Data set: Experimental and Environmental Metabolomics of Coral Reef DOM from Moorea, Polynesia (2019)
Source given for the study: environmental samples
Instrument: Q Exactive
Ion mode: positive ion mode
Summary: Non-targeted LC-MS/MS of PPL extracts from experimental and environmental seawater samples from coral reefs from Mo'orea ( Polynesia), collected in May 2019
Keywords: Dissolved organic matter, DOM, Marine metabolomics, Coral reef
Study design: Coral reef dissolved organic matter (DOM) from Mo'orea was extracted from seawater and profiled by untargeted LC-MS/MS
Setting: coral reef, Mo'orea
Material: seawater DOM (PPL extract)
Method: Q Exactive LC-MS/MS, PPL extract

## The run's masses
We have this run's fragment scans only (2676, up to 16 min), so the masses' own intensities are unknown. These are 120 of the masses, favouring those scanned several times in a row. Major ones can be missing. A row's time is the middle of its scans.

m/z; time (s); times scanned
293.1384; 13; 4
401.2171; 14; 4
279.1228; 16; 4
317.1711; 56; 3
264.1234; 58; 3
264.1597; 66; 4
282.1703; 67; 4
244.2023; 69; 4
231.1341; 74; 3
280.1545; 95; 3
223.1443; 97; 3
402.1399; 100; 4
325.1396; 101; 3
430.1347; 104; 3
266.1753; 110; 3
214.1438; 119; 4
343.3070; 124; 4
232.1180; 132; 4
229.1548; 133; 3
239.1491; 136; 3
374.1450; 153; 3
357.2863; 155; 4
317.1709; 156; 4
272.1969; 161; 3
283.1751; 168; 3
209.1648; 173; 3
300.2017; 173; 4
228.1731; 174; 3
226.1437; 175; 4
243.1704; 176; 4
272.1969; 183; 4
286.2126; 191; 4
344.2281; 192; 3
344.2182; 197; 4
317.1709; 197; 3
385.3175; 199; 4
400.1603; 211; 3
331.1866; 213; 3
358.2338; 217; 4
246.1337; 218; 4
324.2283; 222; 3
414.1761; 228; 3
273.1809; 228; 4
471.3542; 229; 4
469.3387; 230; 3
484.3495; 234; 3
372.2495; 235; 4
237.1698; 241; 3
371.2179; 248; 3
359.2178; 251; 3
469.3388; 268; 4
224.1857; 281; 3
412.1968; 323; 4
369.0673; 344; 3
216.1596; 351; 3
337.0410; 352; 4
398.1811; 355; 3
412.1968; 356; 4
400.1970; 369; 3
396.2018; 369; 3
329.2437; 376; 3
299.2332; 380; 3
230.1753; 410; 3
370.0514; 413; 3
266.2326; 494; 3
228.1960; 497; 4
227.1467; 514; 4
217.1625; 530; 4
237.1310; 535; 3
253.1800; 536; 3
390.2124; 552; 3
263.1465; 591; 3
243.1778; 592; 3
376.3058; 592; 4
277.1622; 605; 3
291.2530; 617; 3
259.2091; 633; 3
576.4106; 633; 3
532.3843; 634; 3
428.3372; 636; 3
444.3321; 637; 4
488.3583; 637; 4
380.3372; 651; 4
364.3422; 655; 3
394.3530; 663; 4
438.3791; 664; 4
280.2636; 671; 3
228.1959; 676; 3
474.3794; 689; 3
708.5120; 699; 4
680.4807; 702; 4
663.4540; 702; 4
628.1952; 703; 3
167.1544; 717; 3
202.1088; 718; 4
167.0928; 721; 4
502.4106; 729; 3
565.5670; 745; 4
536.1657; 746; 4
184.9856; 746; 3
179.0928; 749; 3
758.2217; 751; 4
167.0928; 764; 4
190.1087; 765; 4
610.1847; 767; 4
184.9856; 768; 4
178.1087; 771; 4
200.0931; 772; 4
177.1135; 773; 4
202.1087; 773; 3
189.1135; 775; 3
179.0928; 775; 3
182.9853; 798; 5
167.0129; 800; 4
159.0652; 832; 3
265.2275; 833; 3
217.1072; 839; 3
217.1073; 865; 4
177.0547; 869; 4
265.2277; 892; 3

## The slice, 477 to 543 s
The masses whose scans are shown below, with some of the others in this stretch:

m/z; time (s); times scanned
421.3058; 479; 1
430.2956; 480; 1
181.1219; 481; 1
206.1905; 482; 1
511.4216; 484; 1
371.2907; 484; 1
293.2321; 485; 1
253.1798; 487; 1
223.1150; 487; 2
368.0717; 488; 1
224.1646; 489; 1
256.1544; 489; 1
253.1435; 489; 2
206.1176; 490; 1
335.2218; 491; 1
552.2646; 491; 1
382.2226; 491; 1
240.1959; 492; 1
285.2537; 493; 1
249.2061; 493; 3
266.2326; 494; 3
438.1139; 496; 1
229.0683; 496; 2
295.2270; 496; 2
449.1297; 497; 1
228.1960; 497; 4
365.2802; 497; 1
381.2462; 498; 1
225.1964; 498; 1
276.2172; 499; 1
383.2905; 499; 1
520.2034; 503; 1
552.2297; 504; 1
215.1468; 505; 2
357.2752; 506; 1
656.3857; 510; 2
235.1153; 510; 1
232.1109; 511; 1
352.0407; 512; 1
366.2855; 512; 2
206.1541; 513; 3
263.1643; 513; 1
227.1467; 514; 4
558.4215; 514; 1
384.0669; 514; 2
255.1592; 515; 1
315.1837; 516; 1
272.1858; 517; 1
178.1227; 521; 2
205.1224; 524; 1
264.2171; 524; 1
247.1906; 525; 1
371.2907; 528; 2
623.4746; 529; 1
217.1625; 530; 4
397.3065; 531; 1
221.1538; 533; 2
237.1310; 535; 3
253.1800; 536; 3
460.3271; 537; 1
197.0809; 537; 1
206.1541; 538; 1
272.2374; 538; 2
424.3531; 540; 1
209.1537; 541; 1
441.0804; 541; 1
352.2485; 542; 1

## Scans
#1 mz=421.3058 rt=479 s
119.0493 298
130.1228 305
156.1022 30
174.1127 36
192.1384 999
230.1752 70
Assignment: Ranked ion formulas (unconfirmed): C24H41N2O4+, score 0.84. The first would be C24H40N2O4 as [M+H]+. If C24H41N2O4+: fragment formulas: 230.1752 C12H24NO3+, 192.1384 C12H18NO+, 130.1228 C7H16NO+, 119.0493 C8H7O+. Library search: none.

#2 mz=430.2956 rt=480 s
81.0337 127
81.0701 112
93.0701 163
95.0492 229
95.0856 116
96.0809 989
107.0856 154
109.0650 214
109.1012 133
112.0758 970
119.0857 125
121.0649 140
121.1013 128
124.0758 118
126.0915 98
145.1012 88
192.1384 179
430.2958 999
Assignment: The ion is C26H40NO4+. Estimated probability 1.00.
Peak formulas, by exact mass:
- 81.0337: C5H5O+
- 81.0701: C6H9+
- 93.0701: C7H9+
- 95.0492: C6H7O+
- 95.0856: C7H11+
- 96.0809: C6H10N+
- 107.0856: C8H11+
- 109.0650: C7H9O+
- 109.1012: C8H13+
- 112.0758: C6H10NO+
- 119.0857: C9H11+
- 121.0649: C8H9O+
- 121.1013: C9H13+
- 124.0758: C7H10NO+
- 126.0915: C7H12NO+
- 145.1012: C11H13+
- 192.1384: C12H18NO+
- 430.2958: C26H40NO4+ (precursor)

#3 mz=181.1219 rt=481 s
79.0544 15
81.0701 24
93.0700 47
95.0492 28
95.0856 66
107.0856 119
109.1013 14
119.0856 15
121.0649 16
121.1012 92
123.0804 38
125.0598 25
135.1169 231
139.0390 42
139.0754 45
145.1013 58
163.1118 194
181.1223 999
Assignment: Putatively Dihydroactinidiolide (C11H16O2, [M+H]+): C12(C)CCCC(C)(C)C1=CC(=O)O2. Belongs to Organoheterocyclic compounds > Benzofurans.
Peak formulas, by exact mass:
- 79.0544: C6H7+
- 81.0701: C6H9+
- 93.0700: C7H9+ (loss of C4H8O2)
- 95.0856: C7H11+ (loss of C4H6O2)
- 107.0856: C8H11+ (loss of C3H6O2)
- 109.1013: C8H13+ (loss of C3H4O2)
- 119.0856: C9H11+ (loss of C2H6O2)
- 121.0649: C8H9O+ (loss of C3H8O)
- 121.1012: C9H13+ (loss of C2H4O2)
- 123.0804: C8H11O+ (loss of C3H6O)
- 125.0598: C7H9O2+ (loss of C4H8)
- 135.1169: C10H15+ (loss of CH2O2)
- 139.0754: C8H11O2+ (loss of C3H6)
- 145.1013: C11H13+ (loss of 2 H2O)
- 163.1118: C11H15O+ (loss of H2O)
- 181.1223: C11H17O2+ (precursor)

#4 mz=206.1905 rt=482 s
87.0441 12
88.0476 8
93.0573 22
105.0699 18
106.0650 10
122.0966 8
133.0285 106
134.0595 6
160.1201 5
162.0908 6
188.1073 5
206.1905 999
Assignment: Low-mass fragments fit 122.0966 C8H12N+, 106.0650 C7H8N+, 105.0699 C8H9+. Formula: undetermined. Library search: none.

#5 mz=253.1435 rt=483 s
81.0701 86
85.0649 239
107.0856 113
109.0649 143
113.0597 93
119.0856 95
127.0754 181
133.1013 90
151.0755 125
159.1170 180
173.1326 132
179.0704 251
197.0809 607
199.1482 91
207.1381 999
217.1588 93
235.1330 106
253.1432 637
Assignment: C14H21O4+; most likely C14H20O4 as [M+H]+. No structure assigned. Estimated probability 0.89.
Peak formulas, by exact mass:
- 81.0701: C6H9+
- 85.0649: C5H9O+
- 107.0856: C8H11+
- 109.0649: C7H9O+
- 113.0597: C6H9O2+
- 119.0856: C9H11+
- 127.0754: C7H11O2+
- 133.1013: C10H13+
- 151.0755: C9H11O2+
- 159.1170: C12H15+ (loss of C2H6O4)
- 173.1326: C13H17+ (loss of CH4O4)
- 179.0704: C10H11O3+ (loss of C4H10O)
- 197.0809: C10H13O4+ (loss of C4H8)
- 207.1381: C13H19O2+ (loss of CH2O2)
- 235.1330: C14H19O3+ (loss of H2O)
- 253.1432: C14H21O4+ (precursor)

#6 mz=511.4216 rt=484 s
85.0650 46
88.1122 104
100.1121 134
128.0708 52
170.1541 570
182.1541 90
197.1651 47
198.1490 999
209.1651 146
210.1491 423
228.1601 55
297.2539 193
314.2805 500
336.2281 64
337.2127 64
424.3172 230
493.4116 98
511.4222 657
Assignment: C28H55N4O4+; most likely C28H54N4O4 as [M+H]+. No structure assigned. Estimated probability 0.97.
Peak formulas, by exact mass:
- 85.0650: C5H9O+
- 88.1122: C5H14N+
- 100.1121: C6H14N+
- 128.0708: C6H10NO2+
- 170.1541: C10H20NO+
- 182.1541: C11H20NO+
- 197.1651: C11H21N2O+
- 198.1490: C11H20NO2+
- 209.1651: C12H21N2O+
- 210.1491: C12H20NO2+
- 228.1601: C12H22NO3+
- 297.2539: C17H33N2O2+
- 314.2805: C17H36N3O2+
- 424.3172: C23H42N3O4+ (loss of C5H13N)
- 493.4116: C28H53N4O3+ (loss of H2O)
- 511.4222: C28H55N4O4+ (precursor)
Chance of each structure for C28H54N4O4 [M+H]+:
- CCCCCNC(=O)CCCCC(=O)NCCCCCCNC(=O)CCCCC(=O)NCCCCC (in silico), p=17%
- other, p=83%

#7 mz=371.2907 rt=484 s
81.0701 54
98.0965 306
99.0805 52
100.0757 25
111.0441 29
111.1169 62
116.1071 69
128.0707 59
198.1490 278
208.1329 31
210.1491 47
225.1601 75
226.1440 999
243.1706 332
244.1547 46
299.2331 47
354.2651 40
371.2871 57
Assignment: The ion is C20H39N2O4+. Estimated probability 0.96.
Peak formulas, by exact mass:
- 81.0701: C6H9+
- 98.0965: C6H12N+
- 99.0805: C6H11O+
- 111.1169: C8H15+
- 116.1071: C6H14NO+
- 128.0707: C6H10NO2+
- 198.1490: C11H20NO2+
- 210.1491: C12H20NO2+
- 225.1601: C12H21N2O2+
- 226.1440: C12H20NO3+
- 243.1706: C12H23N2O3+
- 244.1547: C12H22NO4+
- 299.2331: C16H31N2O3+ (loss of C4H8O)
- 354.2651: C20H36NO4+ (loss of NH3)
- 371.2871: C20H39N2O4+ (precursor)

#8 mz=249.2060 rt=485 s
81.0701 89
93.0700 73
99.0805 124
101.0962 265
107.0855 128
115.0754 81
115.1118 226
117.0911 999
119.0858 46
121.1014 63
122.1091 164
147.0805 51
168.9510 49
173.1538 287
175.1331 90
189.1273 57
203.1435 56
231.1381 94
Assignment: C13H29O4+; most likely C13H28O4 as [M+H]+. No structure assigned. Estimated probability 0.97. Class: Organooxygen compounds.
Peak formulas, by exact mass:
- 81.0701: C6H9+
- 93.0700: C7H9+
- 99.0805: C6H11O+
- 101.0962: C6H13O+
- 107.0855: C8H11+
- 115.0754: C6H11O2+
- 115.1118: C7H15O+
- 117.0911: C6H13O2+
- 119.0858: C9H11+
- 121.1014: C9H13+
- 173.1538: C10H21O2+ (loss of C3H8O2)
- 175.1331: C9H19O3+ (loss of C4H10O)

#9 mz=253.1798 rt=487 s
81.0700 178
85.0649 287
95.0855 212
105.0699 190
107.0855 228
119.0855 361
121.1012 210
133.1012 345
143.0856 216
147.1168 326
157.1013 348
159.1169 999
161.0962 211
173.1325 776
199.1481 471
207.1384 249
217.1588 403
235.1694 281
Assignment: C15H25O3+; most likely C15H24O3 as [M+H]+. No structure assigned. Estimated probability 0.84.
Peak formulas, by exact mass:
- 81.0700: C6H9+
- 85.0649: C5H9O+
- 95.0855: C7H11+
- 105.0699: C8H9+
- 107.0855: C8H11+
- 119.0855: C9H11+
- 121.1012: C9H13+
- 133.1012: C10H13+
- 147.1168: C11H15+
- 157.1013: C12H13+
- 159.1169: C12H15+
- 173.1325: C13H17+
- 199.1481: C15H19+ (loss of 3 H2O)
- 207.1384: C13H19O2+ (loss of C2H6O)
- 217.1588: C15H21O+ (loss of 2 H2O)
- 235.1694: C15H23O2+ (loss of H2O)

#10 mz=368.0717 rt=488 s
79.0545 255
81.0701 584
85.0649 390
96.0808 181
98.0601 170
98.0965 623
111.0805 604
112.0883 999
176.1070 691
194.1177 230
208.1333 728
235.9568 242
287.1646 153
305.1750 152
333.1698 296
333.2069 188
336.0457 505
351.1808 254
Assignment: Mass differences fit CH4O to 336.0457. Low-mass fragments fit 111.0805 C7H11O+, 98.0965 C6H12N+, 98.0601 C5H8NO+, 96.0808 C6H10N+, 85.0649 C5H9O+, 81.0701 C6H9+, 79.0545 C6H7+. Formula: undetermined. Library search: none.

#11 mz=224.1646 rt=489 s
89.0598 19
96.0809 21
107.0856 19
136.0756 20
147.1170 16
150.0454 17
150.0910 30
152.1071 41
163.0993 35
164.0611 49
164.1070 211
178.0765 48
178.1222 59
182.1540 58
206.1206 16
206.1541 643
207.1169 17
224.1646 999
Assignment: The ion is C13H22NO2+. Estimated probability 1.00.
Peak formulas, by exact mass:
- 150.0910: C9H12NO+ (loss of C4H10O)
- 152.1071: C9H14NO+ (loss of C4H8O)
- 164.1070: C10H14NO+ (loss of C3H8O)
- 178.1222: C11H16NO+ (loss of C2H6O)
- 182.1540: C11H20NO+ (loss of C2H2O)
- 206.1541: C13H20NO+ (loss of H2O)
- 224.1646: C13H22NO2+ (precursor)

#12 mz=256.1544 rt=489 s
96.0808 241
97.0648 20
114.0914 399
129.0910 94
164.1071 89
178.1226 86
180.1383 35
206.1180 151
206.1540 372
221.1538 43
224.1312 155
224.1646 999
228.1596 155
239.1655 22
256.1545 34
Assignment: The ion is C13H22NO4+.

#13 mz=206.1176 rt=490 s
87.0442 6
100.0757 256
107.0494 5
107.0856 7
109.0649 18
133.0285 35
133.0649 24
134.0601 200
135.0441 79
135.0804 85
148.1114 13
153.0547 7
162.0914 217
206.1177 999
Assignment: The ion is C12H16NO2+. Estimated probability 1.00.
Peak formulas, by exact mass:
- 100.0757: C5H10NO+
- 109.0649: C7H9O+ (loss of C5H7NO)
- 133.0285: C8H5O2+ (loss of C4H11N)
- 133.0649: C9H9O+ (loss of C3H7NO)
- 134.0601: C8H8NO+ (loss of C4H8O)
- 135.0441: C8H7O2+ (loss of C4H9N)
- 135.0804: C9H11O+ (loss of C3H5NO)
- 148.1114: C10H14N+ (loss of C2H2O2)
- 162.0914: C10H12NO+ (loss of C2H4O)
- 206.1177: C12H16NO2+ (precursor)

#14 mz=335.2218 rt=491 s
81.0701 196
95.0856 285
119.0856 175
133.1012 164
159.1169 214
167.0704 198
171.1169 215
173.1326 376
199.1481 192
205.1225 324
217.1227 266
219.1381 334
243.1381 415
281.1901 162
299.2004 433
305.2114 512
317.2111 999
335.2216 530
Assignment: C20H31O4+; most likely C20H30O4 as [M+H]+. No structure assigned. Estimated probability 0.83.
Peak formulas, by exact mass:
- 81.0701: C6H9+
- 95.0856: C7H11+
- 119.0856: C9H11+
- 133.1012: C10H13+
- 159.1169: C12H15+
- 167.0704: C9H11O3+
- 171.1169: C13H15+
- 173.1326: C13H17+
- 199.1481: C15H19+
- 205.1225: C13H17O2+
- 217.1227: C14H17O2+
- 219.1381: C14H19O2+
- 281.1901: C20H25O+ (loss of 3 H2O)
- 299.2004: C20H27O2+ (loss of 2 H2O)
- 305.2114: C19H29O3+ (loss of CH2O)
- 317.2111: C20H29O3+ (loss of H2O)
- 335.2216: C20H31O4+ (precursor)

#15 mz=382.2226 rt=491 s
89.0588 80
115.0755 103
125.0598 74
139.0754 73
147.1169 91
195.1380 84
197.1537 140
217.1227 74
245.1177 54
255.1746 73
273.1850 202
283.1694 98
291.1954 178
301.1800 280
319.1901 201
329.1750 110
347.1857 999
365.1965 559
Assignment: C20H32NO6+; most likely C20H28O6 as [M+NH4]+. No structure assigned. Estimated probability 0.98.
Peak formulas, by exact mass:
- 89.0588: C4H9O2+
- 115.0755: C6H11O2+
- 125.0598: C7H9O2+
- 139.0754: C8H11O2+
- 147.1169: C11H15+
- 195.1380: C12H19O2+
- 197.1537: C12H21O2+
- 217.1227: C14H17O2+
- 255.1746: C18H23O+
- 273.1850: C18H25O2+
- 283.1694: C19H23O2+
- 291.1954: C18H27O3+ (loss of C2H5NO3)
- 301.1800: C19H25O3+
- 319.1901: C19H27O4+ (loss of CH5NO2)
- 329.1750: C20H25O4+ (loss of 2 H2O + NH3)
- 347.1857: C20H27O5+ (loss of H2O + NH3)
- 365.1965: C20H29O6+ (loss of NH3)

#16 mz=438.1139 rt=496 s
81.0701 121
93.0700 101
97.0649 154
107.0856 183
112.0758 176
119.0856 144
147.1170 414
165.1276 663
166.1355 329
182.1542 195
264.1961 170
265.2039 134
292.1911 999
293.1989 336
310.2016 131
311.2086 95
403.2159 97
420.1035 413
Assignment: Mass differences fit H2O to 420.1035. Low-mass fragments fit 165.1276 C11H17O+, 147.1170 C11H15+, 119.0856 C9H11+, 112.0758 C6H10NO+, 107.0856 C8H11+, 97.0649 C6H9O+, 93.0700 C7H9+, 81.0701 C6H9+. Formula: undetermined. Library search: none.

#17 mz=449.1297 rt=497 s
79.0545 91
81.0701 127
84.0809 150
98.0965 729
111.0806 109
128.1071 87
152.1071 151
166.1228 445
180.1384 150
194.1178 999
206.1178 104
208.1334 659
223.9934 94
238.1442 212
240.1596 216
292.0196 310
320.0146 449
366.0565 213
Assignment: Low-mass fragments fit 166.1228 C10H16NO+, 152.1071 C9H14NO+, 128.1071 C7H14NO+, 111.0806 C7H11O+, 98.0965 C6H12N+, 84.0809 C5H10N+, 81.0701 C6H9+, 79.0545 C6H7+. Commonly read as 84.0809 (lysine or pipecolate immonium), though other structures fit. Ranked ion formulas (unconfirmed): C22H26ClN2O4S+, score 0.43. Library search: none.

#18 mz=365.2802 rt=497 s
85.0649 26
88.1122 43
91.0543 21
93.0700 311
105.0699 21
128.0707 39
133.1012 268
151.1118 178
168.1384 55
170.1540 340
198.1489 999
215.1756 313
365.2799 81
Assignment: C21H37N2O3+; most likely C21H36N2O3 as [M+H]+. No structure assigned. Estimated probability 0.85.
Peak formulas, by exact mass:
- 88.1122: C5H14N+
- 93.0700: C7H9+
- 133.1012: C10H13+
- 151.1118: C10H15O+
- 168.1384: C10H18NO+
- 170.1540: C10H20NO+
- 198.1489: C11H20NO2+
- 215.1756: C11H23N2O2+
- 365.2799: C21H37N2O3+ (precursor)

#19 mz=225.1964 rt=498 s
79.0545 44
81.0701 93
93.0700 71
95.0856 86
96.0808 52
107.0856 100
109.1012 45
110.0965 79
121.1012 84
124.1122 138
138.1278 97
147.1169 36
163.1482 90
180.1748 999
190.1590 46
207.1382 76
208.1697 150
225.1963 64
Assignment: The ion is C13H25N2O+. Estimated probability 0.98.
Peak formulas, by exact mass:
- 79.0545: C6H7+
- 81.0701: C6H9+
- 93.0700: C7H9+
- 95.0856: C7H11+
- 96.0808: C6H10N+
- 107.0856: C8H11+
- 109.1012: C8H13+
- 110.0965: C7H12N+
- 121.1012: C9H13+
- 124.1122: C8H14N+
- 138.1278: C9H16N+ (loss of C4H9NO)
- 163.1482: C12H19+ (loss of CH6N2O)
- 180.1748: C12H22N+ (loss of CH3NO)
- 190.1590: C13H20N+ (loss of H2O + NH3)
- 208.1697: C13H22NO+ (loss of NH3)
- 225.1963: C13H25N2O+ (precursor)

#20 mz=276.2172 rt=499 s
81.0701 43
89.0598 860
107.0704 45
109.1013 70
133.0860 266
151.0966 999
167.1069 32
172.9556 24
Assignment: Tentative composition C14H30NO4+. Estimated probability 0.83.
Peak formulas, by exact mass:
- 81.0701: C6H9+
- 107.0704: C4H11O3+
- 109.1013: C8H13+
- 151.0966: C6H15O4+

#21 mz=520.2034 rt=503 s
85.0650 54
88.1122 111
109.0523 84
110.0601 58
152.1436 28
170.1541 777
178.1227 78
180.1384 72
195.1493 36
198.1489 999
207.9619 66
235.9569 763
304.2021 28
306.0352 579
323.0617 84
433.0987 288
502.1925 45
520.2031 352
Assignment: Low-mass fragments fit 170.1541 C10H20NO+, 110.0601 C6H8NO+, 88.1122 C5H14N+, 85.0650 C5H9O+. Ranked ion formulas (unconfirmed): C26H35ClN3O4S+, score 0.19. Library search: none.

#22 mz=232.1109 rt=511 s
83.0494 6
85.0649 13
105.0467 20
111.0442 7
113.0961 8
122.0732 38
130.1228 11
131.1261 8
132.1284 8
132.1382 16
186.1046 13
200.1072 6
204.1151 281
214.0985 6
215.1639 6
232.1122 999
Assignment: Mass differences fit CO to 204.1151. Low-mass fragments fit 132.1382 C7H18NO+. Formula: undetermined. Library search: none.

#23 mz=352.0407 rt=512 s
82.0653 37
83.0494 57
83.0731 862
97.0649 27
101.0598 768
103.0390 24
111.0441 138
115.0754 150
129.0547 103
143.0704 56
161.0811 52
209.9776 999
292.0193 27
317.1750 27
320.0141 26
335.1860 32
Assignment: Low-mass fragments fit 143.0704 C7H11O3+, 129.0547 C6H9O3+, 115.0754 C6H11O2+, 111.0441 C6H7O2+, 101.0598 C5H9O2+, 83.0494 C5H7O+. Ranked ion formulas (unconfirmed): C16H15ClNO4S+, score 0.25. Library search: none.

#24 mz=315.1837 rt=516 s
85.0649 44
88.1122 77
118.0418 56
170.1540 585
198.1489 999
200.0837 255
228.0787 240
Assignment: Low-mass fragments fit 170.1540 C10H20NO+, 88.1122 C5H14N+. Formula: undetermined. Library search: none.

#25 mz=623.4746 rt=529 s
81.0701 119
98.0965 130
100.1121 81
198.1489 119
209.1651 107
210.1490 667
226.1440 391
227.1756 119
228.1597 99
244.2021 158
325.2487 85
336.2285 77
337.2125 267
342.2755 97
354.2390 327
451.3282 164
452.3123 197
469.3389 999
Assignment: Low-mass fragments fit 100.1121 C6H14N+, 98.0965 C6H12N+, 81.0701 C6H9+. Ranked ion formulas (unconfirmed): C34H63N4O6+, score 0.25. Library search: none.

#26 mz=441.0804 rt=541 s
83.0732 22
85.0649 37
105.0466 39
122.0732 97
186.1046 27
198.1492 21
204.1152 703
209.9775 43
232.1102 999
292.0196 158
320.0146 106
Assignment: Ranked ion formulas (unconfirmed): C20H23Cl2N2O3S+, score 0.43. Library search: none.

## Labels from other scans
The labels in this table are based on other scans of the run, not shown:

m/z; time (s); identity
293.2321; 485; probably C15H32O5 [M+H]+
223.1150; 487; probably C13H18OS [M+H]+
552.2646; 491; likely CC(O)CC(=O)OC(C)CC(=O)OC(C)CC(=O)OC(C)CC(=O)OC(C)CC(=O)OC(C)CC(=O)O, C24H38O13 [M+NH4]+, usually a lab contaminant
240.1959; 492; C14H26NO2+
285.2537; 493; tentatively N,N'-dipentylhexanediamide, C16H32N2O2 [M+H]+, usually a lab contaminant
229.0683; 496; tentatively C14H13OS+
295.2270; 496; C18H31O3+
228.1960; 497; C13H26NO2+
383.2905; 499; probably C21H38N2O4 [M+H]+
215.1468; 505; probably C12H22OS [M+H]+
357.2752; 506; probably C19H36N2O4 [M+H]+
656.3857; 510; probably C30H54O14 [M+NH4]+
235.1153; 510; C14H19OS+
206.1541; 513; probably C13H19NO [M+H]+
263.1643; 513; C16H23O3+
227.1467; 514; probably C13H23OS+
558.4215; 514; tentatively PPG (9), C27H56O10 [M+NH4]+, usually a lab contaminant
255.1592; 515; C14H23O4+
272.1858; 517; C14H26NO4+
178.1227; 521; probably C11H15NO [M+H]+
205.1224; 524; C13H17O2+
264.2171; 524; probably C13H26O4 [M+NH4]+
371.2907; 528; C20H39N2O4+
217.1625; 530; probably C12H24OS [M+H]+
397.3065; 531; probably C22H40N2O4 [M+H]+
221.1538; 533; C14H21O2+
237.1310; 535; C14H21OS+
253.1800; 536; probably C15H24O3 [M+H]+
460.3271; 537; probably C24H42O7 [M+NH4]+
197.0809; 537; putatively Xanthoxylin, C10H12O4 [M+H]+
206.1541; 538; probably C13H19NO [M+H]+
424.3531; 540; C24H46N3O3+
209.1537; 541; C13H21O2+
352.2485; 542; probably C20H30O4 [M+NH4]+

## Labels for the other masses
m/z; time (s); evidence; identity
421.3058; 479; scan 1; not assigned
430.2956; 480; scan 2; C26H40NO4+
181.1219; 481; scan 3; putatively Dihydroactinidiolide, C11H16O2 [M+H]+
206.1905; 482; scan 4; not assigned
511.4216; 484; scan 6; probably C28H54N4O4 [M+H]+
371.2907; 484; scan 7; C20H39N2O4+
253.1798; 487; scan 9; probably C15H24O3 [M+H]+
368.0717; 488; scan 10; not assigned
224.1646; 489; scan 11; C13H22NO2+
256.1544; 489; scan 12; probably C13H22NO4+
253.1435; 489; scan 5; probably C14H20O4 [M+H]+
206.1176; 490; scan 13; C12H16NO2+
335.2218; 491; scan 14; probably C20H30O4 [M+H]+
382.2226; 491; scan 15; probably C20H28O6 [M+NH4]+
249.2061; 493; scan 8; probably C13H28O4 [M+H]+
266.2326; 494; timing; probably [M+NH4]+ of the molecule that gives 249.2061 (C13H28O4)
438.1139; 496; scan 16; not assigned
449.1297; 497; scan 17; not assigned
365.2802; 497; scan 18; probably C21H36N2O3 [M+H]+
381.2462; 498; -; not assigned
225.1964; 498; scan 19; C13H25N2O+
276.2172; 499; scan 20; tentatively C14H30NO4+
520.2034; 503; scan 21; not assigned
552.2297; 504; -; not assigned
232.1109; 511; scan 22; not assigned
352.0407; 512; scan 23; not assigned
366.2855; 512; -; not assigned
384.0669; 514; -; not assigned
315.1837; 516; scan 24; not assigned
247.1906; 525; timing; probably [M+H]+ of the molecule that gives 264.2171 (C13H26O4)
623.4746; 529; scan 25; not assigned
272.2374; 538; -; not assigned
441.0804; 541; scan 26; not assigned

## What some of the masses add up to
- At 493 s, 2 masses probably come from one molecule, C13H28O4: 249.2061 [M+H]+ and 266.2326 [M+NH4]+.
- At 524 s, 2 masses probably come from one molecule, C13H26O4: 264.2171 [M+NH4]+ and 247.1906 [M+H]+.